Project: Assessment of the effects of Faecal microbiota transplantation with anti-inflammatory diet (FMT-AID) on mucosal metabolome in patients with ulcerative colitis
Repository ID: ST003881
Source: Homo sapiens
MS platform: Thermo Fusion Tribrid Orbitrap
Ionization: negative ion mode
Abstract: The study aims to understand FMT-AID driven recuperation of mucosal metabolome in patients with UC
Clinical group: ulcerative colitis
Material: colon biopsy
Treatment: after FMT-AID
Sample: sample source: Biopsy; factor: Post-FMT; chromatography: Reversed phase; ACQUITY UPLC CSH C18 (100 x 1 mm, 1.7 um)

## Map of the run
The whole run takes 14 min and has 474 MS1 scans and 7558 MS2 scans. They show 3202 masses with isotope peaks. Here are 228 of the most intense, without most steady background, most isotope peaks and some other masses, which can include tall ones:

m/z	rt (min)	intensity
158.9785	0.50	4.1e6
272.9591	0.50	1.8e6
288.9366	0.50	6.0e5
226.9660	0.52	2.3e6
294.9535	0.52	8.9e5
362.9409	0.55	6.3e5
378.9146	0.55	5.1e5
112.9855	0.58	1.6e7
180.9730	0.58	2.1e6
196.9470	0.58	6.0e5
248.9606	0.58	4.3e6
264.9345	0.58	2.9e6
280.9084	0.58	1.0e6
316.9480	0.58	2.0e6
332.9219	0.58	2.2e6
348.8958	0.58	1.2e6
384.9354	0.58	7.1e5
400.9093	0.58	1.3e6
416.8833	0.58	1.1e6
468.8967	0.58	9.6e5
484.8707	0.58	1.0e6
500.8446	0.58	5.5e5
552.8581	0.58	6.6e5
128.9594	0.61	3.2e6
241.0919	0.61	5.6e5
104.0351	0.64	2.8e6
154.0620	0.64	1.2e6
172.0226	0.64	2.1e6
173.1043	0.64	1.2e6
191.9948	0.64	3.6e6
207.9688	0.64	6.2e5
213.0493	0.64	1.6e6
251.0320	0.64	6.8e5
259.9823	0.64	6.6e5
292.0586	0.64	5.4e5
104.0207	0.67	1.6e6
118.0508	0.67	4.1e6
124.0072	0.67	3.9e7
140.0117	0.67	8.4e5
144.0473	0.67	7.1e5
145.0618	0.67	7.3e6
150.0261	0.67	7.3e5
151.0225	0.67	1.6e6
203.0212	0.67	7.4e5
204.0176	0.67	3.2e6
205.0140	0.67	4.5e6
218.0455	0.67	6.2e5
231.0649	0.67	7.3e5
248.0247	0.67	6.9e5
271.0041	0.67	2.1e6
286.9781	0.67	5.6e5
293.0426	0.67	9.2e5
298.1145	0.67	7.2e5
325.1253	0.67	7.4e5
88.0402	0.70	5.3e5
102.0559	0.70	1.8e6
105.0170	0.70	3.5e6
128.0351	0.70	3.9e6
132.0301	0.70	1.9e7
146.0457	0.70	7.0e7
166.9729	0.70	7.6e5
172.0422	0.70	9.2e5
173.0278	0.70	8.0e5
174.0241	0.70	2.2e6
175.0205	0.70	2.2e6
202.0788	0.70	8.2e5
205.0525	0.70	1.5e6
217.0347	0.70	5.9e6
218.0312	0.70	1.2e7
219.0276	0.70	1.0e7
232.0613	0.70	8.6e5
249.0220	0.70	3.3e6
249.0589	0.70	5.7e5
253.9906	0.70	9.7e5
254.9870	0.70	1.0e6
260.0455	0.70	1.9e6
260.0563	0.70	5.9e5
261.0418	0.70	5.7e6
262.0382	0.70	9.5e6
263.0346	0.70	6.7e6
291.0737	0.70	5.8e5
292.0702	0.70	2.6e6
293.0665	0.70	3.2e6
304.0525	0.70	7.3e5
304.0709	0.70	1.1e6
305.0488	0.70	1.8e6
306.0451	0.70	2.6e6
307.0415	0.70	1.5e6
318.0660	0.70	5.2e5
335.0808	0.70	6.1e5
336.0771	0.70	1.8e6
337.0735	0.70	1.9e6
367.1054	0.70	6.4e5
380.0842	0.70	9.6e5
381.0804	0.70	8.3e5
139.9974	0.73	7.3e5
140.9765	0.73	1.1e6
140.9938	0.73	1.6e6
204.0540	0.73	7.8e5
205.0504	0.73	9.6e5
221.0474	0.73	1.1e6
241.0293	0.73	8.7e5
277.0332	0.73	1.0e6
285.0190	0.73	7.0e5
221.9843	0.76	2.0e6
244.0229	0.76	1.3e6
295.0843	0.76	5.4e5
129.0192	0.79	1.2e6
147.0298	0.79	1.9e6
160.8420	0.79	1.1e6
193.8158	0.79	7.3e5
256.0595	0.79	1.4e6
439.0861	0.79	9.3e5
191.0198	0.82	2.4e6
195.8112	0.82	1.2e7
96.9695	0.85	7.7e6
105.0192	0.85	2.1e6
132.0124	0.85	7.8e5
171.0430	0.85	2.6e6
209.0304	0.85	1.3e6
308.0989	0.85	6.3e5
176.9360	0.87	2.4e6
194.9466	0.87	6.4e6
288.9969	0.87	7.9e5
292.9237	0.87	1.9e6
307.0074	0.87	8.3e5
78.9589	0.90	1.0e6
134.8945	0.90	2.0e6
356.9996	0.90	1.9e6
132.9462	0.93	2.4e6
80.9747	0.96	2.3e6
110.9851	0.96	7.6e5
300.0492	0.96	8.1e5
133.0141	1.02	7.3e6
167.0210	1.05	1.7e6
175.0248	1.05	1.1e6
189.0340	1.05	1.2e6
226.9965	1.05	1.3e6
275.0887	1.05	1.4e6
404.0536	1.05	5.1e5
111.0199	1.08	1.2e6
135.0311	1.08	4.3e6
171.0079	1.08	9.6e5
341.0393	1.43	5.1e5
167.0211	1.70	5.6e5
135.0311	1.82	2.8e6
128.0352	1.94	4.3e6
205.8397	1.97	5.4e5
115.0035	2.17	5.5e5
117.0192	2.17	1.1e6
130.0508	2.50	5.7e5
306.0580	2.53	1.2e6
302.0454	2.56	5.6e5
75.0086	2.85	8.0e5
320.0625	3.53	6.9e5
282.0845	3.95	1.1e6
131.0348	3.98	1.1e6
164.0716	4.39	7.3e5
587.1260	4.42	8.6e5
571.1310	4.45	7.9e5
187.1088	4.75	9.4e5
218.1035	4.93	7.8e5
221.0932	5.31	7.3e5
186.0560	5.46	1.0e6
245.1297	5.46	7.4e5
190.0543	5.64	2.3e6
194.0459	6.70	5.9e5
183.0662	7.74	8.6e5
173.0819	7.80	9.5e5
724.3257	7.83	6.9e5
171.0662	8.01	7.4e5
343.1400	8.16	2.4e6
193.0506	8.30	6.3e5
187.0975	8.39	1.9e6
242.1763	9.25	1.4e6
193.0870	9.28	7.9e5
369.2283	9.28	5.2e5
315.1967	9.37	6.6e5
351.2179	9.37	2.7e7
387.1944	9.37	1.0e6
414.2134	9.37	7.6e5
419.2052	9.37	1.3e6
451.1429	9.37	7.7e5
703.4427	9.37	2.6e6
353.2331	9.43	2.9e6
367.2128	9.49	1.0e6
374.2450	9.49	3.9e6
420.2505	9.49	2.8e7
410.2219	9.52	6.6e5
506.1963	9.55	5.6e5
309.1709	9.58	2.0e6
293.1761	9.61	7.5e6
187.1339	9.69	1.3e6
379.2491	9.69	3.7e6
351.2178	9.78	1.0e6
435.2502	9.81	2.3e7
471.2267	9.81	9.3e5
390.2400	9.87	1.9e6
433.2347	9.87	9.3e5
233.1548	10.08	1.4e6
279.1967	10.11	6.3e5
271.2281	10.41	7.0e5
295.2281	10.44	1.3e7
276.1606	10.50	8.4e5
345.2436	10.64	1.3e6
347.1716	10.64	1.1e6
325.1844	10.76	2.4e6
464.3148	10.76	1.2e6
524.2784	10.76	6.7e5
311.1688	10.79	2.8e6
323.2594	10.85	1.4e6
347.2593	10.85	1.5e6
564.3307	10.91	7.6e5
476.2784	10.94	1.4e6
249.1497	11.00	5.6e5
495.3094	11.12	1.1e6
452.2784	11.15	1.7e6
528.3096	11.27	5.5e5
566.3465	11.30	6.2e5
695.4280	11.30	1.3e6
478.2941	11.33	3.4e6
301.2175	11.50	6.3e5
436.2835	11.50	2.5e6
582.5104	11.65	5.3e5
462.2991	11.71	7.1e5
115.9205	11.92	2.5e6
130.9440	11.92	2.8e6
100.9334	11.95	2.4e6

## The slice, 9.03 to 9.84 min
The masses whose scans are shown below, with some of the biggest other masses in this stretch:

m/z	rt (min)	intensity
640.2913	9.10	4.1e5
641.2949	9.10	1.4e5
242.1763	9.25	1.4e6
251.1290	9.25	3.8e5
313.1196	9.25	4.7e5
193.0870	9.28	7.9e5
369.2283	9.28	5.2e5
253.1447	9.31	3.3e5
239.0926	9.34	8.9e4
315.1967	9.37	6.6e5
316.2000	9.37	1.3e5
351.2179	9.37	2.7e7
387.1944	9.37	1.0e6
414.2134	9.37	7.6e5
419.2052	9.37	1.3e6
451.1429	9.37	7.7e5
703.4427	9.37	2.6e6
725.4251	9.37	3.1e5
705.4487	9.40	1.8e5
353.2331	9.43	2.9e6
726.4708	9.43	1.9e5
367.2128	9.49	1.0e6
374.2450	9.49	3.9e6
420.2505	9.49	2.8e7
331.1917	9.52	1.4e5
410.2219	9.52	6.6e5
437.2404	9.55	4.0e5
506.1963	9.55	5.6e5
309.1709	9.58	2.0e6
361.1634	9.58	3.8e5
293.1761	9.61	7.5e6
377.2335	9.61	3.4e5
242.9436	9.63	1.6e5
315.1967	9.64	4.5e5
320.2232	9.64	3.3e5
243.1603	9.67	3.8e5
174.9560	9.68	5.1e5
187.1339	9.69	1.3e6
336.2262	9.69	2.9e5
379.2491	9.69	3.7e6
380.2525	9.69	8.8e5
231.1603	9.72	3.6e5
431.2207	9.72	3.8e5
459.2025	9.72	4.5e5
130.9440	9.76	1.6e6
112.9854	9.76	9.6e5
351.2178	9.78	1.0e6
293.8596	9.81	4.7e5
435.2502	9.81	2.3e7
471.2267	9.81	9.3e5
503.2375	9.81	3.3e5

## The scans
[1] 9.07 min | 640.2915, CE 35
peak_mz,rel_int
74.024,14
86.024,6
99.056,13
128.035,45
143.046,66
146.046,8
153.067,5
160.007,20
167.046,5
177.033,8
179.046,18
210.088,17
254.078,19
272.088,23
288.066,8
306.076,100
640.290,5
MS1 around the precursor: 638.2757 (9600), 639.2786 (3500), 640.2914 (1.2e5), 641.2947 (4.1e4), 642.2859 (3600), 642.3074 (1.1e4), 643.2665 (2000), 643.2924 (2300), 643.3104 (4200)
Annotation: Likely formula C30H47N3O10S ([M-H]-, ion C30H46N3O10S-). Class: Carboxylic acids and derivatives.
Peak formulas, by exact mass:
74.024 = C2H4NO2-
86.024 = C3H4NO2-
99.056 = C4H7N2O-
128.035 = C5H6NO3-
143.046 = C5H7N2O3-
146.046 = C5H8NO4-
153.067 = C7H9N2O2-
160.007 = C5H6NO3S-
167.046 = C7H7N2O3-
179.046 = C8H7N2O3-
210.088 = C9H12N3O3-
254.078 = C10H12N3O5-
272.088 = C10H14N3O6-
640.290 = C30H46N3O10S- (precursor)

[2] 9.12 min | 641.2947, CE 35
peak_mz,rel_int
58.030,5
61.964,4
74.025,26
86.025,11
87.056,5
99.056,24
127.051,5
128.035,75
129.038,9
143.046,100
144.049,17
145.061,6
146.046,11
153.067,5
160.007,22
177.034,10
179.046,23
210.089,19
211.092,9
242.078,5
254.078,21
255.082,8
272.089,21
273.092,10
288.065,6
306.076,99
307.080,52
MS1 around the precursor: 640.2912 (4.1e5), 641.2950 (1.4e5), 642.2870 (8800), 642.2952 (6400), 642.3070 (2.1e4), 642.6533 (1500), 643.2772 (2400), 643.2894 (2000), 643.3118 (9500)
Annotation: Likely formula C30H47N3O10S ([M-H]-, ion C30H46N3O10S-). Class: Carboxylic acids and derivatives. What was isolated is the M+1 isotope of that ion.

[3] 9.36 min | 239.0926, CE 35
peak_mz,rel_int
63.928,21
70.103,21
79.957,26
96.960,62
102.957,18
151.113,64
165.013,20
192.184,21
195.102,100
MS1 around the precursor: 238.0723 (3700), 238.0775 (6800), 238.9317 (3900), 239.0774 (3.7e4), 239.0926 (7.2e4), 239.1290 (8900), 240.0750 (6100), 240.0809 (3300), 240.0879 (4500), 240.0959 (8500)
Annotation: Composition C12H15O5-; not identified further. Some main peaks are unassigned, so the spectrum may be mixed.

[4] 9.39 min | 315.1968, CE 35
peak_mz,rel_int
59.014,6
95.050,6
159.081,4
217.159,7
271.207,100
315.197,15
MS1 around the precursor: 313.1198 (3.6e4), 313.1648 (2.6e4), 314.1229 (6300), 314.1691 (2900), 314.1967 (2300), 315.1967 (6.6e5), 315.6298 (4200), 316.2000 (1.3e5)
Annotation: Composition C20H27O3-; not identified further.
Peak formulas, by exact mass:
59.014 = C2H3O2-
95.050 = C6H7O-
159.081 = C11H11O-
217.159 = C15H21O- loss of C5H6O2
271.207 = C19H27O- loss of CO2
315.197 = C20H27O3- (precursor)

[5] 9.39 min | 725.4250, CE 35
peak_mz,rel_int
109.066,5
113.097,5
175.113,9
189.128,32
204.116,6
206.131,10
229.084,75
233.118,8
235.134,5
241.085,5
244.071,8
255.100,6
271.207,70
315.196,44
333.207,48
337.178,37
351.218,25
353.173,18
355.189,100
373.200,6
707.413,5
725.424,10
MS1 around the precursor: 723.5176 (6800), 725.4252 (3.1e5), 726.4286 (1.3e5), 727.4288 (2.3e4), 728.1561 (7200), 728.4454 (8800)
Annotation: Composition C40H62NaO10-; not identified further. Another ion of the same compound would help confirm this.
Peak formulas, by exact mass:
109.066 = C7H9O-
113.097 = C7H13O-
175.113 = C12H15O-
189.128 = C13H17O-
229.084 = C12H14NaO3-
233.118 = C14H17O3-
235.134 = C14H19O3-
241.085 = C13H14NaO3-
255.100 = C14H16NaO3-
271.207 = C19H27O-
315.196 = C20H27O3-
333.207 = C20H29O4-
337.178 = C20H26NaO3-
351.218 = C20H31O5-
353.173 = C20H26NaO4-
355.189 = C20H28NaO4-
373.200 = C20H30NaO5-
707.413 = C40H60NaO9- loss of H2O
725.424 = C40H62NaO10- (precursor)

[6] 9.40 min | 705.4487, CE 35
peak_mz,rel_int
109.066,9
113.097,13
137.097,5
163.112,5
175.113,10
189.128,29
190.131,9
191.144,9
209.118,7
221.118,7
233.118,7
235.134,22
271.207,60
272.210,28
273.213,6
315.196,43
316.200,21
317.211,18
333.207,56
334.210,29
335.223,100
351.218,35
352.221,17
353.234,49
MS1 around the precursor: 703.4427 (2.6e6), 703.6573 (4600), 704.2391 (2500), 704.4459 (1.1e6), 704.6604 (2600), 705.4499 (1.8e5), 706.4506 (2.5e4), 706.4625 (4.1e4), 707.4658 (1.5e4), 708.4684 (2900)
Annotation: No formula scored well. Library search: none.

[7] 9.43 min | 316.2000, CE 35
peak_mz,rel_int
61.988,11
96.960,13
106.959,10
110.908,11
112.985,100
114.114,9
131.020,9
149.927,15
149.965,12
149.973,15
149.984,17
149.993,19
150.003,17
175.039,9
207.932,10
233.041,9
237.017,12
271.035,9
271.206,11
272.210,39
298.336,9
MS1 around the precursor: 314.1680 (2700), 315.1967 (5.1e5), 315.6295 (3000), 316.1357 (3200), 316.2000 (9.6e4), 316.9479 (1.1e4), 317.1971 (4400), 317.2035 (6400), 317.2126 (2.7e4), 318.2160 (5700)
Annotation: Composition C20H27O3-; not identified further. What was isolated is the M+1 isotope of that ion.

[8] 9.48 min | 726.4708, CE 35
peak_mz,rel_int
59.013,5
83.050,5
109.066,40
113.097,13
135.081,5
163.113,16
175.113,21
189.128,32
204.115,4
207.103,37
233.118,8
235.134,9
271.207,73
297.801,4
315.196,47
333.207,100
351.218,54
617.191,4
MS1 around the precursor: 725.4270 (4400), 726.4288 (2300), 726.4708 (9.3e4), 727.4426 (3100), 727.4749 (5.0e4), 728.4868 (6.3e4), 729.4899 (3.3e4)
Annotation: Tentative formulas, best first: C39H69NO9P-, score 0.71. If right, neutral C39H70NO9P, [M-H]-. Assuming C39H69NO9P-: assigned product ions: 351.218 C20H31O5-, 333.207 C20H29O4-, 315.196 C20H27O3-, 271.207 C19H27O-, 235.134 C14H19O3-, 233.118 C14H17O3-, 207.103 C12H15O3-, 189.128 C13H17O-, 175.113 C12H15O-, 163.113 C11H15O-, 135.081 C9H11O-, 113.097 C7H13O-, 109.066 C7H9O-, 83.050 C5H7O-, 59.013 C2H3O2-. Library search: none.

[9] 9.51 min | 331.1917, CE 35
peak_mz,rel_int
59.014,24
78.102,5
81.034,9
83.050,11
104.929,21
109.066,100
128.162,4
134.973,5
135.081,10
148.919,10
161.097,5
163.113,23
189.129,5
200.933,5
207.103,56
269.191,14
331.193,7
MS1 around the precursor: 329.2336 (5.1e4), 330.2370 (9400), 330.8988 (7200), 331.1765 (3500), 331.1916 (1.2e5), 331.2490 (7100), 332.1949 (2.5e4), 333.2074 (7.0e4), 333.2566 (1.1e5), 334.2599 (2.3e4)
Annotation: Likely formula C20H28O4 ([M-H]-, ion C20H27O4-).
Peak formulas, by exact mass:
59.014 = C2H3O2-
81.034 = C5H5O-
83.050 = C5H7O-
109.066 = C7H9O-
135.081 = C9H11O-
161.097 = C11H13O-
163.113 = C11H15O-
189.129 = C13H17O-
207.103 = C12H15O3-
269.191 = C19H25O- loss of CH2O3
331.193 = C20H27O4- (precursor)
Candidates for C20H28O4 [M-H]-, with the chance of each:
CC#CCCC(O)C=CC1CCC(=O)C1CC=CCCCC(=O)O 29%
Prostaglandin J3, CCC=CCC(O)C=CC1C(=O)C=CC1CC=CCCCC(=O)O 6%
other 65%

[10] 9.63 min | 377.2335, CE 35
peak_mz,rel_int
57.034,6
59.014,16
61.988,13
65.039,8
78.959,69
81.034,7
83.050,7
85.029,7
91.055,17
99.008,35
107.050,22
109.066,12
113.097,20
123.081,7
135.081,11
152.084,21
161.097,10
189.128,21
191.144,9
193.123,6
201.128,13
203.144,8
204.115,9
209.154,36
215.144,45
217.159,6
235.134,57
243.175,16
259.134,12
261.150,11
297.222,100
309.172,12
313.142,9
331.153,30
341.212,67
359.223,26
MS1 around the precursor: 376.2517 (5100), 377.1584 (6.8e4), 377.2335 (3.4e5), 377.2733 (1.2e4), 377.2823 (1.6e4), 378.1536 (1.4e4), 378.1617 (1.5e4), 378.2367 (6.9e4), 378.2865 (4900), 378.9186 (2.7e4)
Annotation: Composition C22H33O5-; not identified further. Class: Fatty Acyls.
Peak formulas, by exact mass:
57.034 = C3H5O-
59.014 = C2H3O2-
65.039 = C5H5-
81.034 = C5H5O-
83.050 = C5H7O-
85.029 = C4H5O2-
91.055 = C7H7-
99.008 = C4H3O3-
107.050 = C7H7O-
109.066 = C7H9O-
113.097 = C7H13O-
123.081 = C8H11O-
135.081 = C9H11O-
152.084 = C9H12O2-•
161.097 = C11H13O-
189.128 = C13H17O-
191.144 = C13H19O-
193.123 = C12H17O2-
201.128 = C14H17O-
203.144 = C14H19O-
209.154 = C13H21O2-
215.144 = C15H19O-
217.159 = C15H21O-
235.134 = C14H19O3-
243.175 = C17H23O-
297.222 = C21H29O- loss of CH4O4
341.212 = C22H29O3- loss of 2 H2O
359.223 = C22H31O4- loss of H2O

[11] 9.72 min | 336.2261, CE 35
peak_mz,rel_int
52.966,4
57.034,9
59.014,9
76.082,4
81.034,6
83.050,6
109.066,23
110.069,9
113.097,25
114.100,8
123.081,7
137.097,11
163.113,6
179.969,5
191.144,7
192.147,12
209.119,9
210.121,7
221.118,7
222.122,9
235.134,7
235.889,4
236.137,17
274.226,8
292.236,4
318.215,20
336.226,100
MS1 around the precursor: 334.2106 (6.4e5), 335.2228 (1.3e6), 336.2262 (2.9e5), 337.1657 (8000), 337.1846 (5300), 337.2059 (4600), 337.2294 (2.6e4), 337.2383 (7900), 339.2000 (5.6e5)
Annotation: Likely formula C20H32O4 ([M-H]-, ion C20H31O4-). Class: Fatty Acyls. What was isolated is the M+1 isotope of that ion.

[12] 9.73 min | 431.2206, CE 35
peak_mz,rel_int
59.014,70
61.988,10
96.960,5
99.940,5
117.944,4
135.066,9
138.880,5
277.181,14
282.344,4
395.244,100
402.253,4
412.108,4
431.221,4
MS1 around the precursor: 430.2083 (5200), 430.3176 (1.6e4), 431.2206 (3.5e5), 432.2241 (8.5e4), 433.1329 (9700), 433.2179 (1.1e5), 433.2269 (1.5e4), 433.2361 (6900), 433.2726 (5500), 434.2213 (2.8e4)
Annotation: Composition C22H36ClO6-; not identified further.
Peak formulas, by exact mass:
59.014 = C2H3O2-
135.066 = C5H11O4-
277.181 = C17H25O3-
395.244 = C22H35O6- loss of HCl
431.221 = C22H36ClO6- (precursor)

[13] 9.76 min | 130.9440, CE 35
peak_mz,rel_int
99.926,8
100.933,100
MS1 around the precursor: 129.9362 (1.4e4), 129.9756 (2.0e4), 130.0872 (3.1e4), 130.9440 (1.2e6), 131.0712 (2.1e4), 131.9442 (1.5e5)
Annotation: Likely inorganic or metal-containing ion.

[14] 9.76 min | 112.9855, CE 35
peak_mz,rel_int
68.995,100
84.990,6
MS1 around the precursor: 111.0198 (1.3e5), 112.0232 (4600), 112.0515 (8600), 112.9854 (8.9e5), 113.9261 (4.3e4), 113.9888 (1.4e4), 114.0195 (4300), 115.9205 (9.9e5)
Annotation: [M-H]- of C2HF3O2, probably Trifluoroacetic acid, O=C(O)C(F)(F)F. Class: Carboxylic acids and derivatives.
Peak formulas, by exact mass:
68.995 = CF3- loss of CO2
84.990 = CF3O- loss of CO
Candidates for C2HF3O2 [M-H]-, with the chance of each:
Trifluoroacetic acid, O=C(O)C(F)(F)F 81%
other 19%

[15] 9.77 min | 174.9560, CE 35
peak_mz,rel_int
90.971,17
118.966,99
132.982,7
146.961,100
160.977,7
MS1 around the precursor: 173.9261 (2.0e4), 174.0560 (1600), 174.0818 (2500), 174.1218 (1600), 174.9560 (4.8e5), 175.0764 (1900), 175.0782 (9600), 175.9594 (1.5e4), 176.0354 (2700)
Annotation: Probably not a sample metabolite as such: calcium adduct ion, CaC3H3O6-.

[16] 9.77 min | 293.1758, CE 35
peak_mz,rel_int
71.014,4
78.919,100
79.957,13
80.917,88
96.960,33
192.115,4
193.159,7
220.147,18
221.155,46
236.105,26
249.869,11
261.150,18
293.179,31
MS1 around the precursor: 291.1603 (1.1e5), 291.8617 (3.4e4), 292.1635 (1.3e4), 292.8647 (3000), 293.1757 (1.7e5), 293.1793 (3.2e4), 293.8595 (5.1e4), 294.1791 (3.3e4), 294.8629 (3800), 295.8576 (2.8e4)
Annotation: Likely formula C17H26O4 ([M-H]-, ion C17H25O4-). Some main peaks are unassigned, so the spectrum may be mixed.

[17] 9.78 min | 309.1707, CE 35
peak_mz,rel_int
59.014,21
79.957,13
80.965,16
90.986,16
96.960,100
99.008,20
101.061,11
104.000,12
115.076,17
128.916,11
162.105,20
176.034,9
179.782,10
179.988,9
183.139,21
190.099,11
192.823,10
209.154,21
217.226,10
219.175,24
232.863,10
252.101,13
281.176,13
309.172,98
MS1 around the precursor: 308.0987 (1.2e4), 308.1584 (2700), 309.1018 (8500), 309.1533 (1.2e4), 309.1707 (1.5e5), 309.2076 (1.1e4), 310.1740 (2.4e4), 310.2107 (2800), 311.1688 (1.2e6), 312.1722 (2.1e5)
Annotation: Neutral losses: CO to 281.176. No formula scored well. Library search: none.

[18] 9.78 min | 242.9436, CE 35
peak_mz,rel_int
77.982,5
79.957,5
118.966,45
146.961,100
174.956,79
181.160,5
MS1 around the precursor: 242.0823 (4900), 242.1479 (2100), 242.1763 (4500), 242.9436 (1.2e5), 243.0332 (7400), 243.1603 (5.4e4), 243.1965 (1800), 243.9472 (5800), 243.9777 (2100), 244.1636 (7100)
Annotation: Likely inorganic or metal-containing ion. This scan alone may not settle the call.

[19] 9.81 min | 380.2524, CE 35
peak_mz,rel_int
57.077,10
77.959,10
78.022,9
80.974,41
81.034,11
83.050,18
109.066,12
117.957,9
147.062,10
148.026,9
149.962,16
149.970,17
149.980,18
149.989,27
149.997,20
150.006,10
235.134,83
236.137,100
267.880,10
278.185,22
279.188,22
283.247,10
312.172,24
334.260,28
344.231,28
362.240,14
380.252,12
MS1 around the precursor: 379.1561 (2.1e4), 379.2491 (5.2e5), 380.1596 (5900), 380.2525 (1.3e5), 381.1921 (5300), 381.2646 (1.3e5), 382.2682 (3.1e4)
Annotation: Composition C22H35O5-; not identified further. What was isolated is the M+1 isotope of that ion.

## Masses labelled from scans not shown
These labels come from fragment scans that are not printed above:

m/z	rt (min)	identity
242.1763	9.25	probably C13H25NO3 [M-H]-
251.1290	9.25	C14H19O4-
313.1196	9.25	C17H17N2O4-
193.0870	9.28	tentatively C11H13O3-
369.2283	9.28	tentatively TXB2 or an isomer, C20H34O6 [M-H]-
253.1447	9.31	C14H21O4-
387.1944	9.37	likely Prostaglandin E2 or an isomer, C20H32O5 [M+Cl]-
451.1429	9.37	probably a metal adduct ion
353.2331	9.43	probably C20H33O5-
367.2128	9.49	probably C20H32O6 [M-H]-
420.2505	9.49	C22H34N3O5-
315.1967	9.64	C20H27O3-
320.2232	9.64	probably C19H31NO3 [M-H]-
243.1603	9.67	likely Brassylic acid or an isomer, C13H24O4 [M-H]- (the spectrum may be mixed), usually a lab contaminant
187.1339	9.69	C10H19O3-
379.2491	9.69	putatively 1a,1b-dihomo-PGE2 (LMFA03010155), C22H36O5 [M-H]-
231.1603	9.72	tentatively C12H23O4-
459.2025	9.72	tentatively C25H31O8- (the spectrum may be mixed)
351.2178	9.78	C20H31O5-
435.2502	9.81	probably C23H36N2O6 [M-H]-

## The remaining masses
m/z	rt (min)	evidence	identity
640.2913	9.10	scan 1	probably C30H47N3O10S [M-H]-
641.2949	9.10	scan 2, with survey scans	probably an isotope peak of 640.2913
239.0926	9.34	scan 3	probably C12H15O5- (the spectrum may be mixed)
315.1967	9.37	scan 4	C20H27O3-
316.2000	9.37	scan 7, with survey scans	probably an isotope peak of 315.1967
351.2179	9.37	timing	probably [M-H]- of the molecule that gives 387.1944 (likely Prostaglandin E2 or an isomer)
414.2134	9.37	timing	probably [M+NO3]- of the molecule that gives 387.1944 (likely Prostaglandin E2 or an isomer)
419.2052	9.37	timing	probably [M-H+HCOONa]- of the molecule that gives 387.1944 (likely Prostaglandin E2 or an isomer)
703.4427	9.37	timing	probably [2M-H]- of the molecule that gives 387.1944 (likely Prostaglandin E2 or an isomer)
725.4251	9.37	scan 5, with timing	probably [2M+Na-2H]- of the molecule that gives 387.1944 (likely Prostaglandin E2 or an isomer)
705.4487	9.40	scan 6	unknown
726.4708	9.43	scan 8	unknown
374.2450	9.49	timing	probably [M-H]- of the molecule that gives 420.2505 (C21H33N3O3)
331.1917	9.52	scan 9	probably C20H28O4 [M-H]-
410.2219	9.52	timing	probably [M+Cl]- of the molecule that gives 420.2505 (C21H33N3O3)
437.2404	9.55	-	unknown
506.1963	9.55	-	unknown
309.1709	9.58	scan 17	unknown
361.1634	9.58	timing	probably [M-H+HCOONa]- of the molecule that gives 293.1761 (C17H26O4)
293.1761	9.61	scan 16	probably C17H26O4 [M-H]- (the spectrum may be mixed)
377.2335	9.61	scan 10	C22H33O5-
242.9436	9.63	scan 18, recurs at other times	probably an inorganic or metal-containing ion (perhaps background, or a peak's tail)
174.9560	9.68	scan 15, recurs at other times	probably a calcium adduct ion (perhaps background, or a peak's tail)
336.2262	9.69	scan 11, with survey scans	probably an isotope peak of 335.2229
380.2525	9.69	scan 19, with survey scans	probably an isotope peak of 379.2491
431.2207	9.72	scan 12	C22H36ClO6-
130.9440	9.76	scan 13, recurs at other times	probably an inorganic or metal-containing ion (perhaps background, or a peak's tail)
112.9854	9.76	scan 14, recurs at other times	likely Trifluoroacetic acid, C2HF3O2 [M-H]-, usually a lab contaminant (perhaps background, or a peak's tail)
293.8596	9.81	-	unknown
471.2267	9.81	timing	probably [M+Cl]- of the molecule that gives 435.2502 (C23H36N2O6)
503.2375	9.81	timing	probably [M-H+HCOONa]- of the molecule that gives 435.2502 (C23H36N2O6)

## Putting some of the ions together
- At 9.37 min, 6 masses probably come from one molecule, likely Prostaglandin E2 or an isomer (C20H32O5): 387.1944 [M+Cl]-, 351.2179 [M-H]-, 414.2134 [M+NO3]-, 419.2052 [M-H+HCOONa]-, 703.4427 [2M-H]- and 725.4251 [2M+Na-2H]-.
- At 9.49 min, 3 masses probably come from one molecule, C21H33N3O3: 420.2505 [M+HCOO]-, 374.2450 [M-H]- and 410.2219 [M+Cl]-.
- At 9.61 min, 2 masses probably come from one molecule, C17H26O4: 293.1761 [M-H]- and 361.1634 [M-H+HCOONa]-.
- At 9.81 min, 3 masses probably come from one molecule, C23H36N2O6: 435.2502 [M-H]-, 471.2267 [M+Cl]- and 503.2375 [M-H+HCOONa]-.